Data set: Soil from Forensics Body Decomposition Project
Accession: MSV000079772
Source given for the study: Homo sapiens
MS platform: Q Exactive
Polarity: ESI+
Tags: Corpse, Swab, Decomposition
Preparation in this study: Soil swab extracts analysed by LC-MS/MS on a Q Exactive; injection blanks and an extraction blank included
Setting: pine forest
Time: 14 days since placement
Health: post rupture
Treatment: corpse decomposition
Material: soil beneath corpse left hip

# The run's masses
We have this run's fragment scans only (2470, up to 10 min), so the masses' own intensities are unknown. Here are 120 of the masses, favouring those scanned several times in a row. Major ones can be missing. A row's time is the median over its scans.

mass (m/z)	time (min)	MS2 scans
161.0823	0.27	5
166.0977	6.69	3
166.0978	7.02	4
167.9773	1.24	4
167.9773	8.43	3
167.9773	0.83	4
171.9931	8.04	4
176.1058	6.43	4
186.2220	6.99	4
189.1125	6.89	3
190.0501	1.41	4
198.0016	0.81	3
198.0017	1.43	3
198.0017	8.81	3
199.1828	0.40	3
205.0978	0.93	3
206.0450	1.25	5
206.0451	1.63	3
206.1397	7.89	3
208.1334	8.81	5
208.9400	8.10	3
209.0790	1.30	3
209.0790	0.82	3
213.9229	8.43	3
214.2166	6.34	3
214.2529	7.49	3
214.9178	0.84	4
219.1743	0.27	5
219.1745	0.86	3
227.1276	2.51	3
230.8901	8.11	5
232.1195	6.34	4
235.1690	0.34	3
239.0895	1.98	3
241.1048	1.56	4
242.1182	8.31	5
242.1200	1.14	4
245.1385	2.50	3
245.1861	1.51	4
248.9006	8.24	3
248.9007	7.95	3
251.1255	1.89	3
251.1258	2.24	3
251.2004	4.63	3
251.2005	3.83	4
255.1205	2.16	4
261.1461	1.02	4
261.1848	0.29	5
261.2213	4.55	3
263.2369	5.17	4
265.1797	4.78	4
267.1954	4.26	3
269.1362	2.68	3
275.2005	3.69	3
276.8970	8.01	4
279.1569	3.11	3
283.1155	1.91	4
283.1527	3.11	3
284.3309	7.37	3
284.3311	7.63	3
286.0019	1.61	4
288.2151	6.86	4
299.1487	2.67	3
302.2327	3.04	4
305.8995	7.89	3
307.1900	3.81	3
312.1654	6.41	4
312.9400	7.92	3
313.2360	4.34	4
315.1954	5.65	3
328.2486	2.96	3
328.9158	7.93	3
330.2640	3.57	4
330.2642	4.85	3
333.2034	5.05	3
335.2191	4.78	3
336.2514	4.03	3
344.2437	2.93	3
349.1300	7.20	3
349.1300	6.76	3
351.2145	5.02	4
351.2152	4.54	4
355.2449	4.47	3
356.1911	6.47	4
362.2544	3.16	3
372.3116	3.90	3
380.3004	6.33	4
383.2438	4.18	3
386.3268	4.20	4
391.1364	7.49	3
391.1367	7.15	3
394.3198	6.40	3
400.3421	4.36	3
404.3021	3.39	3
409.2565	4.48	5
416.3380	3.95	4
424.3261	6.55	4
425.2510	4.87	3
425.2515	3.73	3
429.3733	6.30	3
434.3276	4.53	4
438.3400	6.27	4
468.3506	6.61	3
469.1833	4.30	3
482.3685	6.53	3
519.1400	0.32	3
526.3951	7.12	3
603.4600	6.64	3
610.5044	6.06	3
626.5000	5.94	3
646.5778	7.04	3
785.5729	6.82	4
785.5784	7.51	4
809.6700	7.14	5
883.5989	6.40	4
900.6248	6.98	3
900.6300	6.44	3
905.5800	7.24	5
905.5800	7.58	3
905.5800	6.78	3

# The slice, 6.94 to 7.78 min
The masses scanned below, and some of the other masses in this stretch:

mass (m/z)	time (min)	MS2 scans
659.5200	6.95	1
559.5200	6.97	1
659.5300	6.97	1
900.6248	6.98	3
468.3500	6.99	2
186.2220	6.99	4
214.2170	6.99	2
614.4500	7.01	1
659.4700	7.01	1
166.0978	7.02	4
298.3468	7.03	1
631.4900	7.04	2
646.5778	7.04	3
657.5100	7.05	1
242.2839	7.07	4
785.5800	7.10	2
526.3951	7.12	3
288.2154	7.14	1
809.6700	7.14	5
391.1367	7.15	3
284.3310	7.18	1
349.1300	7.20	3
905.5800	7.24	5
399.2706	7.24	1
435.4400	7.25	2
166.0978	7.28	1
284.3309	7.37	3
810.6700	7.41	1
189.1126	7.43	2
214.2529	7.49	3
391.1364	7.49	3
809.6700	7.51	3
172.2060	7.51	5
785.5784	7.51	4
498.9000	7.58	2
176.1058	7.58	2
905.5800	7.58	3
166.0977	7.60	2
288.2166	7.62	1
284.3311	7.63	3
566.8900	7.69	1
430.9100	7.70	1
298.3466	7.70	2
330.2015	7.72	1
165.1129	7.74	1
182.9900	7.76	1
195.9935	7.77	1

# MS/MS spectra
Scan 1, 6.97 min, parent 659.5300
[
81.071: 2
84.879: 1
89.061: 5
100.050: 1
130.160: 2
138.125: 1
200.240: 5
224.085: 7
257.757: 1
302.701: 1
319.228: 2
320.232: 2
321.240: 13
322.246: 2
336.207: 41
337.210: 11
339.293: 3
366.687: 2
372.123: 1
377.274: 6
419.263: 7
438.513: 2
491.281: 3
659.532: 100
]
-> Small ions: 130.160 C8H20N+, 89.061 C4H9O2+. Formula: undetermined. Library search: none.

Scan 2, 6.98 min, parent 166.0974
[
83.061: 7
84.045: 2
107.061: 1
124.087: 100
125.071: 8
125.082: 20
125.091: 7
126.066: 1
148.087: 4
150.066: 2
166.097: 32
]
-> Precursor loses C2H2O to 124.087. Fragment formulas: 148.087 C8H10N3+, 125.071 C6H9N2O+, 124.087 C6H10N3+, 83.061 C4H7N2+. Likely formula C8H11N3O ([M+H]+, ion C8H12N3O+).
Possible structures for C8H11N3O [M+H]+ (probability): N-(2,5-dimethylpyrimidin-4-yl)acetamide, CC(=O)Nc1nc(C)ncc1C (in silico) 0.09; CC(=O)Nc1cnc(C)nc1C (in silico) 0.04; CC(=O)Nc1nc(C)cnc1C (in silico) 0.04; none of these 0.83

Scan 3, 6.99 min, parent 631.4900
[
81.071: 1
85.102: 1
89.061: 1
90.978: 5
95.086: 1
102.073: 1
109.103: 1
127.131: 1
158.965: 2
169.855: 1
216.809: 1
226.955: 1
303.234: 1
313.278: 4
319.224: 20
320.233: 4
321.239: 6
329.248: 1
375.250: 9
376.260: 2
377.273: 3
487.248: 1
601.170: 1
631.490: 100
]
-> Ion formula probably C37H68NaO6+.

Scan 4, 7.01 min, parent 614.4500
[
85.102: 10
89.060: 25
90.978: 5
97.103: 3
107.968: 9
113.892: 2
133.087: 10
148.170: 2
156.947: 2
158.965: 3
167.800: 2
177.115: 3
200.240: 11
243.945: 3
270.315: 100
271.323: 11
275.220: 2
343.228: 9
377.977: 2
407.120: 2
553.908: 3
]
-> Small ions: 89.060 C4H9O2+, 85.102 C6H13+. Possible markers: 89.060 (polyethylene glycol unit). Formula: undetermined. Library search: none.

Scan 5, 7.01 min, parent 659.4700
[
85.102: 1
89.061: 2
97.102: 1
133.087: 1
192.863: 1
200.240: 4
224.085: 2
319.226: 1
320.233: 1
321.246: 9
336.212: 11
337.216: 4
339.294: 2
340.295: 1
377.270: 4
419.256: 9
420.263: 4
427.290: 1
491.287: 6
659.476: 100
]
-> Small ions: 97.102 C7H13+, 85.102 C6H13+. Formula: undetermined. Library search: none.

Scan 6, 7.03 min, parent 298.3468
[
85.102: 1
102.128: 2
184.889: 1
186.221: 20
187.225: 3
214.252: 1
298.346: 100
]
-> Composition C20H44N+; not identified further. Class: Organonitrogen compounds.

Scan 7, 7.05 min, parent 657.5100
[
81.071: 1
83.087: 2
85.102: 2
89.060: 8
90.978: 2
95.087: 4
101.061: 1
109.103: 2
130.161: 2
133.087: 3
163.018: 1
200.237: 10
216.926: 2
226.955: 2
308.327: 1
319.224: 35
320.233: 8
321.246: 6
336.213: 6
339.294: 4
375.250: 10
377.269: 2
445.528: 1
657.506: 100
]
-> Small ions: 95.087 C7H11+, 89.060 C4H9O2+, 85.102 C6H13+. Possible markers: 89.060 (polyethylene glycol unit). Formula: undetermined. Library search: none.

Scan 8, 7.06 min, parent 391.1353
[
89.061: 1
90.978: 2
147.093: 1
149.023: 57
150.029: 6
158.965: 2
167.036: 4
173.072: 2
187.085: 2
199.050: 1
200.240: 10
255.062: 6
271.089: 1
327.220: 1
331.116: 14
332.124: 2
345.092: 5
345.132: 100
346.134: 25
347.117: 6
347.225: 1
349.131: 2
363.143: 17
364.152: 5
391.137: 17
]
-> Precursor loses CO to 363.143, CH2O2 to 345.132, C2H4O2 to 331.116. Formula: undetermined. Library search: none.

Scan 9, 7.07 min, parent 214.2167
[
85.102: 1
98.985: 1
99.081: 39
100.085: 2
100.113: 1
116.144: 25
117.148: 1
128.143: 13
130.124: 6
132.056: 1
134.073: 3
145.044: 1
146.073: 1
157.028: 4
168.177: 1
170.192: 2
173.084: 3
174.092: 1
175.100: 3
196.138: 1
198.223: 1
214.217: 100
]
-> Ion formula probably C13H28NO+. This spectrum alone may not be enough to confirm it.

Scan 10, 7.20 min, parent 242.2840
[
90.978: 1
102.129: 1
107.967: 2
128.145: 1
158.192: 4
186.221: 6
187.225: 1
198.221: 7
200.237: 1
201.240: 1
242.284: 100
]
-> Precursor loses C3H6 to 200.237, C4H8 to 186.221. Ion formula probably C16H36N+. This spectrum alone may not be enough to confirm it.
Possible structures for C16H36N [M]+ (probability): Tetrabutylammonium, CCCC[N+](CCCC)(CCCC)CCCC 0.12; none of these 0.88

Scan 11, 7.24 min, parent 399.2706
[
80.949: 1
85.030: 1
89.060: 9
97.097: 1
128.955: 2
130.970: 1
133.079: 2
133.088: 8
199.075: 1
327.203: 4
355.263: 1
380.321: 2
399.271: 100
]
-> Small ions: 89.060 C4H9O2+, 85.030 C4H5O2+. Possible markers: 89.060 (polyethylene glycol unit). Formula: undetermined. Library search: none.

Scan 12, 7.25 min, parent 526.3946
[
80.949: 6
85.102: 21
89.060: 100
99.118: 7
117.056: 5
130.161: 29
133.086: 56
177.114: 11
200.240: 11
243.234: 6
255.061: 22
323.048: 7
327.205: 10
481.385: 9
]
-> Ion formula probably C26H56NO9+.
Possible structures (probability): CCCCCCCCCCCC(=O)OCCOCCOCCOCCOCCOCCOCCO as [M+NH4]+ 0.23; CCCCCCCCOCCOCCOCCOCCOCCOCCOCCOCCOCCN as [M+H]+ 0.04; none of these 0.73

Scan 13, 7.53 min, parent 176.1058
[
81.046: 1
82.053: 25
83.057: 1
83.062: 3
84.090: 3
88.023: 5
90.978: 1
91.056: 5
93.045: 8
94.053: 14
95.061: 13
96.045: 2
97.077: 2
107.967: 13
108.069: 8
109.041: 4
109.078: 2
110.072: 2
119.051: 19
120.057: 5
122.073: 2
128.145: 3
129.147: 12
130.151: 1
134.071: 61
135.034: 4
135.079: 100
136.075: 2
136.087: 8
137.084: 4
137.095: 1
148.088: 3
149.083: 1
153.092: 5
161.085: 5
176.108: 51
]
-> Ion formula probably C11H14NO+. This scan alone may not settle the call.

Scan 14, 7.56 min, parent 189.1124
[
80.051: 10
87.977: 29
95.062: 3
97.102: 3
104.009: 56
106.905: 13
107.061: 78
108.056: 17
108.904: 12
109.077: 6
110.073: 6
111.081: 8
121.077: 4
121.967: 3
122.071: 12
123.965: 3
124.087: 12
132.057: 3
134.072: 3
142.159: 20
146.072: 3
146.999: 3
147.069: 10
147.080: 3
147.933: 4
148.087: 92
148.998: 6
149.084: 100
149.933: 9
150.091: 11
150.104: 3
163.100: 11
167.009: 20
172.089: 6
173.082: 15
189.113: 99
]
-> Ion formula probably C10H13N4+.

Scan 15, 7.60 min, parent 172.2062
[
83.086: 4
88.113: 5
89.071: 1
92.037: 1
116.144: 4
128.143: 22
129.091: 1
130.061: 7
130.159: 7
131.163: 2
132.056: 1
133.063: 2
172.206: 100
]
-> Likely formula C11H25N ([M+H]+, ion C11H26N+). Class: Organonitrogen compounds.

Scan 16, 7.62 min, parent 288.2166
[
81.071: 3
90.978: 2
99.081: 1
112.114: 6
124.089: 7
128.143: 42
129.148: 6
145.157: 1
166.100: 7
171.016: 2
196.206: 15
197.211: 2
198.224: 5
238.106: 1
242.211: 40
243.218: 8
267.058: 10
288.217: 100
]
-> Precursor loses CH2O2 to 242.211. Ion formula probably C15H30NO4+.

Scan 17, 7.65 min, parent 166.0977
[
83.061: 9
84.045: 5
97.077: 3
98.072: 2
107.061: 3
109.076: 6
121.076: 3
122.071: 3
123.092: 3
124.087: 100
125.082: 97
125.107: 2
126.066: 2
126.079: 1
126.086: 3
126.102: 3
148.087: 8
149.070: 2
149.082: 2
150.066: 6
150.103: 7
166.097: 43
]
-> Precursor loses C2H2O to 124.087. Likely formula C8H11N3O ([M+H]+, ion C8H12N3O+).
Possible structures for C8H11N3O [M+H]+ (probability): N-(2,5-dimethylpyrimidin-4-yl)acetamide, CC(=O)Nc1nc(C)ncc1C (in silico) 0.09; CC(=O)Nc1cnc(C)nc1C (in silico) 0.04; CC(=O)Nc1nc(C)cnc1C (in silico) 0.04; none of these 0.83

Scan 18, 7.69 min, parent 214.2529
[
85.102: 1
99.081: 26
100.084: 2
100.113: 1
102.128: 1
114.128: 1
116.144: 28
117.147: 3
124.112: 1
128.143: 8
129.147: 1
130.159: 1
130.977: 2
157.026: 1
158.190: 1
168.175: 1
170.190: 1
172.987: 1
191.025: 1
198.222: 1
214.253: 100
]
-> Composition C14H32N+; not identified further. Class: Organonitrogen compounds.

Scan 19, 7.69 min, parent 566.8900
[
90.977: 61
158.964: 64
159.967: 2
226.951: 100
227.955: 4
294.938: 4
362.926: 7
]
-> Likely salt cluster ion.

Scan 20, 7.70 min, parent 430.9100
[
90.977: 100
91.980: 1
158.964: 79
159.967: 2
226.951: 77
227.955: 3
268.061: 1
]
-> Likely salt cluster ion.

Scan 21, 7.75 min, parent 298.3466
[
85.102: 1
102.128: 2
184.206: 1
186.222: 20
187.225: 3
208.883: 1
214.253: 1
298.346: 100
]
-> Composition C20H44N+; not identified further. Class: Organonitrogen compounds.

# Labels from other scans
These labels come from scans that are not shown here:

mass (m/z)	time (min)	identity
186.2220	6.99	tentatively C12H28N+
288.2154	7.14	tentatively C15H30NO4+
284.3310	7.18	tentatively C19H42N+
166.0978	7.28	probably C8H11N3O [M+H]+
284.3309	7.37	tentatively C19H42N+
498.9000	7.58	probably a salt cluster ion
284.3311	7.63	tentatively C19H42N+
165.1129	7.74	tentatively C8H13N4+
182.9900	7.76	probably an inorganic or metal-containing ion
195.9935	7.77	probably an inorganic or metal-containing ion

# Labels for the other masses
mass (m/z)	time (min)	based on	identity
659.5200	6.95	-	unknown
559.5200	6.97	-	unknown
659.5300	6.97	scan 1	unknown
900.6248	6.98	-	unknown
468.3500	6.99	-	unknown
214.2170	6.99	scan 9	tentatively C13H28NO+
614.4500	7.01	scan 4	unknown
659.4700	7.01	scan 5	unknown
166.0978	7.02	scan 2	probably C8H11N3O [M+H]+
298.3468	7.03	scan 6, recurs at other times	C20H44N+ (perhaps background, or a peak's tail)
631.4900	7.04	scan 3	tentatively C37H68NaO6+
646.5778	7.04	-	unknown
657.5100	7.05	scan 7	unknown
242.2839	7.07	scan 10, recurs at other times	tentatively C16H36N+ (perhaps background, or a peak's tail)
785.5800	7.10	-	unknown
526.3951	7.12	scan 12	tentatively C26H56NO9+, in a PEG-type series, so probably a contaminant
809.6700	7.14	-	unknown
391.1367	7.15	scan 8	unknown
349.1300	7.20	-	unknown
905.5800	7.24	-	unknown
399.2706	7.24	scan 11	unknown
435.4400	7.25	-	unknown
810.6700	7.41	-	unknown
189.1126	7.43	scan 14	tentatively C10H13N4+
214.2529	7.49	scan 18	C14H32N+
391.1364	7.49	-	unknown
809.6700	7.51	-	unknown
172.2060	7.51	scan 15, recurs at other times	probably C11H25N [M+H]+ (perhaps background, or a peak's tail)
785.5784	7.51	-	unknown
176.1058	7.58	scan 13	tentatively C11H14NO+
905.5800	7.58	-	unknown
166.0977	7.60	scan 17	probably C8H11N3O [M+H]+
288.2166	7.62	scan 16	tentatively C15H30NO4+
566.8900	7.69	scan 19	probably a salt cluster ion
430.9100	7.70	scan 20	probably a salt cluster ion
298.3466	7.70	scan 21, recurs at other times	C20H44N+ (perhaps background, or a peak's tail)
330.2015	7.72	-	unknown